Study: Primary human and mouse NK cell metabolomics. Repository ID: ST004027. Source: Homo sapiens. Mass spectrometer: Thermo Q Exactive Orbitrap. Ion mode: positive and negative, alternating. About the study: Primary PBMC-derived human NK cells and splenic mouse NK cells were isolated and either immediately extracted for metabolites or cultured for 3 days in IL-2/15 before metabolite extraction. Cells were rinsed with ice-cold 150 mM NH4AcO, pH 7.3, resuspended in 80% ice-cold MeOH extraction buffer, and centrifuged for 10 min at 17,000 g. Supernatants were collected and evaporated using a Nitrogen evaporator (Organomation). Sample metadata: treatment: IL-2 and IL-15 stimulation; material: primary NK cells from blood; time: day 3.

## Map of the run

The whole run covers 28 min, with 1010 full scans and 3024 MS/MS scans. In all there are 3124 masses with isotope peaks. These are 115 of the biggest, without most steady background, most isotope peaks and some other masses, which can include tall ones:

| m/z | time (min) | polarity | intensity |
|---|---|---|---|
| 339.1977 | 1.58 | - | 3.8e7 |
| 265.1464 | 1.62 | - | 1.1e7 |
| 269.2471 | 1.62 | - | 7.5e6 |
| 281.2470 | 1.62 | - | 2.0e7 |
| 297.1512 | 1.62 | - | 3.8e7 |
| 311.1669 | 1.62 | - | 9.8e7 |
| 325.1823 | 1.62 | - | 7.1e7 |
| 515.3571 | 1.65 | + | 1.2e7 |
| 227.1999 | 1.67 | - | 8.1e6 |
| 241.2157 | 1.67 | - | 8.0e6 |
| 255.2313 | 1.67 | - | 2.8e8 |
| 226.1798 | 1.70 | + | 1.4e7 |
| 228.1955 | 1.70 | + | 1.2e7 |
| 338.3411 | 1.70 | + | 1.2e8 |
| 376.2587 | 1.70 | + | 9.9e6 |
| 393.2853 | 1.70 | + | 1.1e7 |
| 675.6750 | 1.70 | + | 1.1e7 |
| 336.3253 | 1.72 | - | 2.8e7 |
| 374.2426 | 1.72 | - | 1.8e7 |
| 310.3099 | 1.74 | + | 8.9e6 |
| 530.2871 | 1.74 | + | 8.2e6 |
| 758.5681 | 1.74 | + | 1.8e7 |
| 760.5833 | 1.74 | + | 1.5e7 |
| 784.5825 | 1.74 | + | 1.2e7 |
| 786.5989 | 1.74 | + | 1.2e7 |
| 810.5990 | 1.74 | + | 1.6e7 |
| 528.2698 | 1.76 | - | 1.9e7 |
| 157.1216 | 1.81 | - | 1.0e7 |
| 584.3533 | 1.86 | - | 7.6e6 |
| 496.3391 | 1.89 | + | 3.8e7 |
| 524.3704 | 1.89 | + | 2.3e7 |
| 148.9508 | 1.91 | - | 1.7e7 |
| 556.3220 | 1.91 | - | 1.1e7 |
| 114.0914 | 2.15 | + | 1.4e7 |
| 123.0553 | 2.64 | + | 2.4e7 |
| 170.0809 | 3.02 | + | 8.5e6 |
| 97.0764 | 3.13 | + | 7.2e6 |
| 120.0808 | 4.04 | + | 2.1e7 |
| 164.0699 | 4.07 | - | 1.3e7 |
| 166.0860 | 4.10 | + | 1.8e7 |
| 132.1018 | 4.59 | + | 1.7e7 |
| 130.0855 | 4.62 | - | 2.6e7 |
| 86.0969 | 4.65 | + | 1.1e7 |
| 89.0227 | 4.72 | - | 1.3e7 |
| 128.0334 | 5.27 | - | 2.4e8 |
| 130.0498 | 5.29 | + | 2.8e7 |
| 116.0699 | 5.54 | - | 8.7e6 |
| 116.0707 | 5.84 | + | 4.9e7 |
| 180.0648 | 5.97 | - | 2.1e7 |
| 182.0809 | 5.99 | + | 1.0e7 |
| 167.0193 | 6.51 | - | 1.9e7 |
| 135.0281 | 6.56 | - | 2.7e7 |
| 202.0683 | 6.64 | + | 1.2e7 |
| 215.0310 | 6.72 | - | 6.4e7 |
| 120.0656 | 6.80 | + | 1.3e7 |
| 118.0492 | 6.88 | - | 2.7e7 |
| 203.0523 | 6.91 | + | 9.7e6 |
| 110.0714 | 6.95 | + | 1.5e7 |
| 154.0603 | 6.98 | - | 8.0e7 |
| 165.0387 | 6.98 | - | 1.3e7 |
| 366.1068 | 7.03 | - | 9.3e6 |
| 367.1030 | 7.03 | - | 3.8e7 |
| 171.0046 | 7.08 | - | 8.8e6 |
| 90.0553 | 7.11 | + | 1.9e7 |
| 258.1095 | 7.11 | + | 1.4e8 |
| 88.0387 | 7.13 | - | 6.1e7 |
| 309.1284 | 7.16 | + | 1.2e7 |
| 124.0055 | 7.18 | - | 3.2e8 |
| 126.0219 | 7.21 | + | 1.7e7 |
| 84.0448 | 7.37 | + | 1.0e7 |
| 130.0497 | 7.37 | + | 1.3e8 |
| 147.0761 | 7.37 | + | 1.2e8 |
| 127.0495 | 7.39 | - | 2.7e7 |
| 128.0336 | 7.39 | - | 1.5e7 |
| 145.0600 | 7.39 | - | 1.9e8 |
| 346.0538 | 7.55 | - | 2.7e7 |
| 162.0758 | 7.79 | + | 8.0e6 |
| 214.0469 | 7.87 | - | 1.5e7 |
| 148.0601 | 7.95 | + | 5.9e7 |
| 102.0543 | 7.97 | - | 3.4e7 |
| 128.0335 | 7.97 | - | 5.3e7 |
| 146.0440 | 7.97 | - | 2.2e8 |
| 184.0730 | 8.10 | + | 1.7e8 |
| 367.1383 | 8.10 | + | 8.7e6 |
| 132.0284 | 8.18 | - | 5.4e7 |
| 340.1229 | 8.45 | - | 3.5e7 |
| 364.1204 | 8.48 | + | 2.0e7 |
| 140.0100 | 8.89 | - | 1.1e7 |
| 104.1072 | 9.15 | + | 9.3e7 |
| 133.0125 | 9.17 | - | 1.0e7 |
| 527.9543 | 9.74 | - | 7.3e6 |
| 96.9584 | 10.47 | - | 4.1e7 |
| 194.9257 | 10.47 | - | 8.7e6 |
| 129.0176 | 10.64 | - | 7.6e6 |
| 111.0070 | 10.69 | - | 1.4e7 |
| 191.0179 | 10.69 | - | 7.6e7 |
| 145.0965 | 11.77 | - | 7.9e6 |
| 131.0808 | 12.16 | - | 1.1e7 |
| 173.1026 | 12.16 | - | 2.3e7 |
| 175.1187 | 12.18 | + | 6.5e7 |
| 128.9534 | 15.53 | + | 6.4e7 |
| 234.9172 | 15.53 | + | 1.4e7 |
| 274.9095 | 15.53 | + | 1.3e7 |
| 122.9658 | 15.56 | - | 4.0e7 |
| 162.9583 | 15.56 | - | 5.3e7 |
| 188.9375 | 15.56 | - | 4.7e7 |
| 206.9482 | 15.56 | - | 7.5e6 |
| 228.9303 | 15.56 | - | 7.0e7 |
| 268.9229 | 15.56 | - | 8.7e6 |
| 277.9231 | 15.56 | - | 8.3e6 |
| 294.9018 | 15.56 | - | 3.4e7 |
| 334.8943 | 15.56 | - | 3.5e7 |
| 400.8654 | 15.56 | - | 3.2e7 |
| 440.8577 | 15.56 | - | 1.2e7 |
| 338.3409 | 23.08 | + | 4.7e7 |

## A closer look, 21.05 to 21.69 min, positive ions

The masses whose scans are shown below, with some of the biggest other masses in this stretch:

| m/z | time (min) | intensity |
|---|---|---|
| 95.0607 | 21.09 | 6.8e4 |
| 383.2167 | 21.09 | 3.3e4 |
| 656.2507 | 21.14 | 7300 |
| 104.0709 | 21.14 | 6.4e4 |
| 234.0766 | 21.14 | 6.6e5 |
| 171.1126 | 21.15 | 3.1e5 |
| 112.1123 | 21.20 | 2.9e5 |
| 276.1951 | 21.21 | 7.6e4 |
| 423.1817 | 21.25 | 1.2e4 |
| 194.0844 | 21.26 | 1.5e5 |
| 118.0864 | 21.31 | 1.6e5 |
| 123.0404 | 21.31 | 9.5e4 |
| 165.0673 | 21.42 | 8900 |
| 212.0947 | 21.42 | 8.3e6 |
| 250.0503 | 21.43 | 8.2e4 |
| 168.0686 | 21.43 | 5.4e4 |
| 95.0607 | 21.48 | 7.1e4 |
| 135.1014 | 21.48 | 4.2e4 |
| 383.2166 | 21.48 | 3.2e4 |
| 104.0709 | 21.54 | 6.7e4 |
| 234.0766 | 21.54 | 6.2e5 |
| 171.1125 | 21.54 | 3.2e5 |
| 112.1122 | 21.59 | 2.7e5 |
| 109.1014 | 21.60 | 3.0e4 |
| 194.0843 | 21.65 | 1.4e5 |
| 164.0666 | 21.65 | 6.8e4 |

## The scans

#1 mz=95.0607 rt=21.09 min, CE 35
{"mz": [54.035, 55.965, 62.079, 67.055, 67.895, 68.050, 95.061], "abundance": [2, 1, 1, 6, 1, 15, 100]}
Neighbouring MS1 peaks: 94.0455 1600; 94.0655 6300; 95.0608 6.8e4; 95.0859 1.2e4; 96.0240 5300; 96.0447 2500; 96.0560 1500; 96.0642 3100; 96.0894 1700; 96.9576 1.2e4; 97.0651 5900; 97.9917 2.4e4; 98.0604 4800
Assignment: Likely formula C5H6N2 ([M+H]+, ion C5H7N2+). Confidence 0.75.
Assigned peaks: 95.061 = C5H7N2+ (precursor); 68.050 = C4H6N+; 54.035 = C3H4N+
Possible structures for C5H6N2 [M+H]+ (probability): 2-methylpyrazine, Cc1cnccn1 (0.09); 1-Vinylimidazole, C=Cn1ccnc1 (0.07); not listed (0.84)

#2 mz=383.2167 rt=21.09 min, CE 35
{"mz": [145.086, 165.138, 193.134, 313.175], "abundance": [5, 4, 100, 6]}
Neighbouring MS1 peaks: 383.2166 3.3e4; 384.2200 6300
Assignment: Tentative formulas, best first: C19H31N2O6+ 0.59. The first would be C19H30N2O6 as [M+H]+. Under C19H31N2O6+: fragments: 313.175 C15H25N2O5+, 193.134 C11H17N2O+, 165.138 C10H17N2+, 145.086 C7H13O3+.

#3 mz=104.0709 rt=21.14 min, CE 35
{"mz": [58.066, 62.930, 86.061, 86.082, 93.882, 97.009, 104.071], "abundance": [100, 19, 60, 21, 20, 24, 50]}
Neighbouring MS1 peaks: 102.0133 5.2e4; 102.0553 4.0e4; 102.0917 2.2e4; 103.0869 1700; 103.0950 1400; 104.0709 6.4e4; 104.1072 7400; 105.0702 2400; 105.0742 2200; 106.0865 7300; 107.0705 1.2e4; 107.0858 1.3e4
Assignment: Composition C4H10NO2+; not identified further. A better scan would help confirm this. Confidence 0.93.
Assigned peaks: 104.071 = C4H10NO2+ (precursor); 86.061 = C4H8NO+; 58.066 = C3H8N+
Possible structures for C4H9NO2 [M+H]+ (probability): 2-(dimethylamino)-2-hydroxyacetaldehyde, CN(C)C(O)C=O (0.27); 1-amino-1-hydroxybutan-2-one, CCC(=O)C(N)O (0.06); Dimethylglycine, CN(C)CC(=O)O (0.05); not listed (0.62)

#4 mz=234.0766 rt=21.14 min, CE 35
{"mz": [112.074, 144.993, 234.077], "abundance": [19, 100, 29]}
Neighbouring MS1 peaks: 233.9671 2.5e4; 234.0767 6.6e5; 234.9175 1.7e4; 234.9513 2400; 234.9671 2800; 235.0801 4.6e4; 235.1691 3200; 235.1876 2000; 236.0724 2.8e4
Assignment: Likely formula C7H17NO4S ([M+Na]+, ion C7H17NNaO4S+). Confidence 0.88.
Assigned peaks: 234.077 = C7H17NNaO4S+ (precursor); 144.993 = C3H6NaO3S+; 112.074 = C4H11NNaO+
Possible structures for C7H17NO4S [M+Na]+ (probability): C[N+](C)(CCO)CCCS(=O)(=O)[O-] (0.33); not listed (0.67)

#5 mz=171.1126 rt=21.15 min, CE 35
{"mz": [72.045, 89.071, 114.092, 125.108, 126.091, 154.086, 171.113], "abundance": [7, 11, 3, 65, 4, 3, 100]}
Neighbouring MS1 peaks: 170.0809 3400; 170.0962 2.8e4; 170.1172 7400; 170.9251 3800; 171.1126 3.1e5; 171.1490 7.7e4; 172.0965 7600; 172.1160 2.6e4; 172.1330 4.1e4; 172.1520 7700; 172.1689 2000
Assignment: Composition C8H15N2O2+; not identified further. Confidence 0.99.
Assigned peaks: 171.113 = C8H15N2O2+ (precursor); 154.086 = C8H12NO2+; 126.091 = C7H12NO+; 125.108 = C7H13N2+; 114.092 = C6H12NO+; 89.071 = C3H9N2O+; 72.045 = C3H6NO+

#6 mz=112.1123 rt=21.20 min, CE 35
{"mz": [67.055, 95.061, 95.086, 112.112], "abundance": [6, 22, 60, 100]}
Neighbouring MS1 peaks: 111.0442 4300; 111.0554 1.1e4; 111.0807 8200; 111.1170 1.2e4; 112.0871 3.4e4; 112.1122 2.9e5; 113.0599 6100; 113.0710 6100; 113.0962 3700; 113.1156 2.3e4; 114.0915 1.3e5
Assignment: Composition C7H14N+; not identified further. Confidence 1.00.
Assigned peaks: 112.112 = C7H14N+ (precursor); 95.086 = C7H11+; 67.055 = C5H7+

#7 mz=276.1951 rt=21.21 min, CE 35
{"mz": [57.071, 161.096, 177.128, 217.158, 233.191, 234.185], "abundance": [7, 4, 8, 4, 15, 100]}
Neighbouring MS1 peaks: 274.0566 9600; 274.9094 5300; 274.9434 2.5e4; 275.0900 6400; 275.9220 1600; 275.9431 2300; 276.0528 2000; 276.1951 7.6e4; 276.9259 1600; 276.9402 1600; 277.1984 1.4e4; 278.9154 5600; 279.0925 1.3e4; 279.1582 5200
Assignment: Composition C17H26NO2+; not identified further. Confidence 0.99.
Assigned peaks: 234.185 = C15H24NO+; 233.191 = C16H25O+; 217.158 = C15H21O+; 177.128 = C12H17O+; 161.096 = C11H13O+; 57.071 = C4H9+

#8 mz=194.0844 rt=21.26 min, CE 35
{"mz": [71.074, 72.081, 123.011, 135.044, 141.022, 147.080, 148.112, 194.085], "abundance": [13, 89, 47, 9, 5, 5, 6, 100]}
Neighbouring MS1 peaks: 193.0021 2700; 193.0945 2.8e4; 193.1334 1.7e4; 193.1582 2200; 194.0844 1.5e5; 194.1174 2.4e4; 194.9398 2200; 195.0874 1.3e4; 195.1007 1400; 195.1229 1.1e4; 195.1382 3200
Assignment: Tentatively 3-[2-hydroxypropyl(methyl)amino]propane-1-sulfonic acid, CC(O)CN(C)CCCS(=O)(=O)O or a related isomer (C7H17NO4S, [M+H-H2O]+). Confidence 0.50.
Assigned peaks: 194.085 = C7H16NO3S+ (precursor); 123.011 = C3H7O3S+; 72.081 = C4H10N+
Possible structures for C7H17NO4S [M+H-H2O]+ (probability): 3-[2-hydroxypropyl(methyl)amino]propane-1-sulfonic acid, CC(O)CN(C)CCCS(=O)(=O)O (0.27); C[N+](C)(CCO)CCCS(=O)(=O)[O-] (0.03); not listed (0.70)

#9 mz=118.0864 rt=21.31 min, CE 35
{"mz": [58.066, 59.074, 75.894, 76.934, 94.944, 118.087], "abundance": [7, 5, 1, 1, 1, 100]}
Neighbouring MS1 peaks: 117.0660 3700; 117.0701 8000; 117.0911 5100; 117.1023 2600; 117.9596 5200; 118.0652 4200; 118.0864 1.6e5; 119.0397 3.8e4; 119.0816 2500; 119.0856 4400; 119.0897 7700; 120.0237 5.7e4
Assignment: Composition C5H12NO2+; not identified further. Confidence 1.00.
Assigned peaks: 118.087 = C5H12NO2+ (precursor); 58.066 = C3H8N+

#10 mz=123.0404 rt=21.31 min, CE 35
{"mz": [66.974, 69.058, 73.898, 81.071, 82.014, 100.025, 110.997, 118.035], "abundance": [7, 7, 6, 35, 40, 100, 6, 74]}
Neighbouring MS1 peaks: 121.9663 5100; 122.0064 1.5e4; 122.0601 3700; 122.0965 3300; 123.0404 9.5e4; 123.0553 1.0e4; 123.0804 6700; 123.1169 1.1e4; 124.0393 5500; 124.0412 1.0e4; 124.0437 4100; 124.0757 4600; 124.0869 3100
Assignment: Probably not a sample metabolite as such: magnesium adduct ion, MgC4H7N2O+. Confidence 0.92.

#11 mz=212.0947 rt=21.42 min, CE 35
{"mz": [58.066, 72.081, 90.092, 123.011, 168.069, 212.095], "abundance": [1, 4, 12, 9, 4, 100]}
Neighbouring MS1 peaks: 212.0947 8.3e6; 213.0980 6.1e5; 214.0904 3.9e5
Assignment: Composition C7H18NO4S+; not identified further. Confidence 1.00. Class: Organic sulfonic acids and derivatives.
Assigned peaks: 212.095 = C7H18NO4S+ (precursor); 168.069 = C5H14NO3S+; 123.011 = C3H7O3S+; 90.092 = C4H12NO+; 72.081 = C4H10N+; 58.066 = C3H8N+

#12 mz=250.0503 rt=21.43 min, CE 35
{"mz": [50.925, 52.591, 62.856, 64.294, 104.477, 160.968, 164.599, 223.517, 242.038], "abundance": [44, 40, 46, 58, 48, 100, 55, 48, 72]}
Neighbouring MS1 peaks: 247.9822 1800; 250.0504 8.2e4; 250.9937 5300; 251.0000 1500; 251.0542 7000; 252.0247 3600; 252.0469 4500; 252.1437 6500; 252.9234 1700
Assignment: Composition C7H17KNO4S+; not identified further. Another ion of the same compound would help confirm this. Much of the strong signal is not assigned to this ion.

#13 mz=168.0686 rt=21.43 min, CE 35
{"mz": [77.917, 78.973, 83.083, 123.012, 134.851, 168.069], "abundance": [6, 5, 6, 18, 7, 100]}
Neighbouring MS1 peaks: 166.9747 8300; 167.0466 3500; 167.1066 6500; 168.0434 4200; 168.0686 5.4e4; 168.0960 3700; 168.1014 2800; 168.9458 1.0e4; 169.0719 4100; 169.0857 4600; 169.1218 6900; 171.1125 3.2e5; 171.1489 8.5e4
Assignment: Composition C5H14NO3S+; not identified further. May be an in-source fragment. Confidence 0.95.
Assigned peaks: 168.069 = C5H14NO3S+ (precursor); 123.012 = C3H7O3S+

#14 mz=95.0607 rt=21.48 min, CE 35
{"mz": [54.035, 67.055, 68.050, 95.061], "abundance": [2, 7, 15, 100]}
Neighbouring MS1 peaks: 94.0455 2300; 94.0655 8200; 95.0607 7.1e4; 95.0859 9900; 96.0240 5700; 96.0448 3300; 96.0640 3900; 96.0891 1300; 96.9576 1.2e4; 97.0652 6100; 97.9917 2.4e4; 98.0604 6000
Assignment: Likely formula C5H6N2 ([M+H]+, ion C5H7N2+). Confidence 0.75.
Assigned peaks: 95.061 = C5H7N2+ (precursor); 68.050 = C4H6N+; 54.035 = C3H4N+
Possible structures for C5H6N2 [M+H]+ (probability): 2-methylpyrazine, Cc1cnccn1 (0.09); 1-Vinylimidazole, C=Cn1ccnc1 (0.07); not listed (0.84)

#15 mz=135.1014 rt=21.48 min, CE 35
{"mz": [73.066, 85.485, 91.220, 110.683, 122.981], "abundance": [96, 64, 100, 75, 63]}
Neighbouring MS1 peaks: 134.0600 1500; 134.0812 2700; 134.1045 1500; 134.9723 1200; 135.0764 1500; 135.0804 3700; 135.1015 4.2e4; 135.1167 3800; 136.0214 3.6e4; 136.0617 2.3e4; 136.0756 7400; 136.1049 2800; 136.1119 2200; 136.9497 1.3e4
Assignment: Composition C6H15O3+; not identified further. A better scan would help confirm this. Much of the strong signal is not assigned to this ion.

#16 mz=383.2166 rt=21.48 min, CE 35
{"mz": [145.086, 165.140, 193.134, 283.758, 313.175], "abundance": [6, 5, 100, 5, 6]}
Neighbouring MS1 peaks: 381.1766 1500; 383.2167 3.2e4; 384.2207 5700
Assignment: Tentative formulas, best first: C19H31N2O6+ 0.47.

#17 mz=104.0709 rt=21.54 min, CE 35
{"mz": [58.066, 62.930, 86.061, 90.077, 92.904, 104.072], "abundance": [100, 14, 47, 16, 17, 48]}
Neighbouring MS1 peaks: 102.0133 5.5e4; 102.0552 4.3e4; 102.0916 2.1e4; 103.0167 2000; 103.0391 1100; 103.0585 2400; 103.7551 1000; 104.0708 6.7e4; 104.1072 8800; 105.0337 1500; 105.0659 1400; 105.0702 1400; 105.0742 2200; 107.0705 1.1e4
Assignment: Composition C4H10NO2+; not identified further. Confidence 0.94.
Assigned peaks: 104.072 = C4H10NO2+ (precursor); 86.061 = C4H8NO+; 58.066 = C3H8N+
Possible structures for C4H9NO2 [M+H]+ (probability): 3-amino-1-hydroxybutan-2-one, CC(N)C(=O)CO (0.05); 2-(hydroxymethylamino)propanal, CC(C=O)NCO (0.04); Dimethylglycine, CN(C)CC(=O)O (0.04); not listed (0.87)

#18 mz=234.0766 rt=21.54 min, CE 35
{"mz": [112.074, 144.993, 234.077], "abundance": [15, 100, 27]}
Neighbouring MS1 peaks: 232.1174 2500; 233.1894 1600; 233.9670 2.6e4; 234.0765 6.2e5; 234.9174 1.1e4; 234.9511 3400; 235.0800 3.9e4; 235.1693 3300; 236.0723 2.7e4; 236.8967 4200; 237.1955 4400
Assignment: Likely formula C7H17NO4S ([M+Na]+, ion C7H17NNaO4S+). Confidence 0.84. Class: Organic sulfonic acids and derivatives. A better scan would help confirm this.
Assigned peaks: 234.077 = C7H17NNaO4S+ (precursor); 144.993 = C3H6NaO3S+; 112.074 = C4H11NNaO+
Possible structures for C7H17NO4S [M+Na]+ (probability): C[N+](C)(CCO)CCCS(=O)(=O)[O-] (0.43); not listed (0.57)

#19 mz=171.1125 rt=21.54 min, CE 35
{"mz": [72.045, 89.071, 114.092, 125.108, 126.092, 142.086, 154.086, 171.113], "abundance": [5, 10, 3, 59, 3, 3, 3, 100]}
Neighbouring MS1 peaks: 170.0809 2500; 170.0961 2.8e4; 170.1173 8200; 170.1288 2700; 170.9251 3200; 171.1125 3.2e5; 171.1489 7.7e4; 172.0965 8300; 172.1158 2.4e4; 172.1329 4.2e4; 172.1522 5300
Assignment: Composition C8H15N2O2+; not identified further. Confidence 0.99.
Assigned peaks: 171.113 = C8H15N2O2+ (precursor); 154.086 = C8H12NO2+; 142.086 = C7H12NO2+; 126.092 = C7H12NO+; 125.108 = C7H13N2+; 114.092 = C6H12NO+; 89.071 = C3H9N2O+; 72.045 = C3H6NO+

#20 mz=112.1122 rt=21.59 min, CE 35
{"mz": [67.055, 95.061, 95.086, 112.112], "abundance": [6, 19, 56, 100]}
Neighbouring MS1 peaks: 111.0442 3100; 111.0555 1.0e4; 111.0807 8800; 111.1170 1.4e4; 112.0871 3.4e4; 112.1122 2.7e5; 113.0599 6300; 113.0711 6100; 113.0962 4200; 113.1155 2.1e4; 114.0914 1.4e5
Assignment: Composition C7H14N+; not identified further. Confidence 1.00.
Assigned peaks: 112.112 = C7H14N+ (precursor); 95.086 = C7H11+; 67.055 = C5H7+

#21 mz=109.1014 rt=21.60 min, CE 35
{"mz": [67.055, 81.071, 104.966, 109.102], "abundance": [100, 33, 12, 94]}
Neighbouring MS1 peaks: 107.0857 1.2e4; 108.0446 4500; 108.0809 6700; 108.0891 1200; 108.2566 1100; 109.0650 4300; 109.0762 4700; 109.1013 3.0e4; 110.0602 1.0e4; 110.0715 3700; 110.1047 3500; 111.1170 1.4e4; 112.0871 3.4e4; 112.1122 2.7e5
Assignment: Tentative composition C8H13+. Confidence 0.90.
Assigned peaks: 109.102 = C8H13+ (precursor); 81.071 = C6H9+; 67.055 = C5H7+

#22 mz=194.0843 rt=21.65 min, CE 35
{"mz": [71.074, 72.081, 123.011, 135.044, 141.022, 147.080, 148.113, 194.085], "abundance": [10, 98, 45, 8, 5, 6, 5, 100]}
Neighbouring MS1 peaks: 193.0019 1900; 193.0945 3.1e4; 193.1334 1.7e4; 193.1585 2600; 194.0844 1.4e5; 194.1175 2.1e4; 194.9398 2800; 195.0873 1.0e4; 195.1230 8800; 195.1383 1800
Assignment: Tentatively 3-[2-hydroxypropyl(methyl)amino]propane-1-sulfonic acid, CC(O)CN(C)CCCS(=O)(=O)O or a related isomer (C7H17NO4S, [M+H-H2O]+). Confidence 0.50.
Assigned peaks: 194.085 = C7H16NO3S+ (precursor); 123.011 = C3H7O3S+; 72.081 = C4H10N+
Possible structures for C7H17NO4S [M+H-H2O]+ (probability): 3-[2-hydroxypropyl(methyl)amino]propane-1-sulfonic acid, CC(O)CN(C)CCCS(=O)(=O)O (0.27); C[N+](C)(CCO)CCCS(=O)(=O)[O-] (0.03); not listed (0.70)

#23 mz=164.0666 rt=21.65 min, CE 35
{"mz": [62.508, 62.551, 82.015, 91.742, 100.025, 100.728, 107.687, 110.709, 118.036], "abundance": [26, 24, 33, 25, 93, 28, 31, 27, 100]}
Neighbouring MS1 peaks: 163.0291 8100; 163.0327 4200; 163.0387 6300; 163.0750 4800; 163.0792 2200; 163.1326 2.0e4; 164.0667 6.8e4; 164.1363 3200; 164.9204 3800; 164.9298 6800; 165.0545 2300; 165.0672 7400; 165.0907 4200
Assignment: Probably not a sample metabolite as such: magnesium adduct ion, MgC6H10N3O+. Confidence 0.90.

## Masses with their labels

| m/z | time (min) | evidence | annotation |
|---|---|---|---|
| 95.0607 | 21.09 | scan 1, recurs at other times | probably C5H6N2 [M+H]+ (perhaps background, or a peak's tail) |
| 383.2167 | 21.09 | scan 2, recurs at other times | no label (perhaps background, or a peak's tail) |
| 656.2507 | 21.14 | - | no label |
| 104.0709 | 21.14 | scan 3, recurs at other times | probably C4H10NO2+ (perhaps background, or a peak's tail) |
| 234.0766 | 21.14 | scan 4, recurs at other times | probably C7H17NO4S [M+Na]+ (perhaps background, or a peak's tail) |
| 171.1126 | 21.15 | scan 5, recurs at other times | C8H15N2O2+ (perhaps background, or a peak's tail) |
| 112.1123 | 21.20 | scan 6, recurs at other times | C7H14N+ (perhaps background, or a peak's tail) |
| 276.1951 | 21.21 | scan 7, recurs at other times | C17H26NO2+ (perhaps background, or a peak's tail) |
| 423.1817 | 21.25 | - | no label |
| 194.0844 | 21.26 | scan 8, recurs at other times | tentatively 3-[2-hydroxypropyl(methyl)amino]propane-1-sulfonic acid or an isomer, C7H17NO4S [M+H-H2O]+, usually a lab contaminant (perhaps background, or a peak's tail) |
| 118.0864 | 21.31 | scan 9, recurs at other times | C5H12NO2+ (perhaps background, or a peak's tail) |
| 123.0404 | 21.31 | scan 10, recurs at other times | probably a magnesium adduct ion (perhaps background, or a peak's tail) |
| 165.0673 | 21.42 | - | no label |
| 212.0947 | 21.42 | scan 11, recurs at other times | C7H18NO4S+ (perhaps background, or a peak's tail) |
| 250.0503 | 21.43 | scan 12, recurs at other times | probably C7H17KNO4S+ (the spectrum may be mixed) (perhaps background, or a peak's tail) |
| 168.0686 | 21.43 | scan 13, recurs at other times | probably C5H14NO3S+ (perhaps background, or a peak's tail) |
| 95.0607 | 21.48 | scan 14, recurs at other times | probably C5H6N2 [M+H]+ (perhaps background, or a peak's tail) |
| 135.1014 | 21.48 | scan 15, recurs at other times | probably C6H15O3+ (the spectrum may be mixed) (perhaps background, or a peak's tail) |
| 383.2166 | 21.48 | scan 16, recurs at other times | no label (perhaps background, or a peak's tail) |
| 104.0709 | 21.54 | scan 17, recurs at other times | C4H10NO2+ (perhaps background, or a peak's tail) |
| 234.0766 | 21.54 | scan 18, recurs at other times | probably C7H17NO4S [M+Na]+ (perhaps background, or a peak's tail) |
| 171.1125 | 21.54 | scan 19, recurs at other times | C8H15N2O2+ (perhaps background, or a peak's tail) |
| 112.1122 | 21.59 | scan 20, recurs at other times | C7H14N+ (perhaps background, or a peak's tail) |
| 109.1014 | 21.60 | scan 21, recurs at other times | tentatively C8H13+ (perhaps background, or a peak's tail) |
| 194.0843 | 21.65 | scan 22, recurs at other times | tentatively 3-[2-hydroxypropyl(methyl)amino]propane-1-sulfonic acid or an isomer, C7H17NO4S [M+H-H2O]+, usually a lab contaminant (perhaps background, or a peak's tail) |
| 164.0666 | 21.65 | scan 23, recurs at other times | probably a magnesium adduct ion (perhaps background, or a peak's tail) |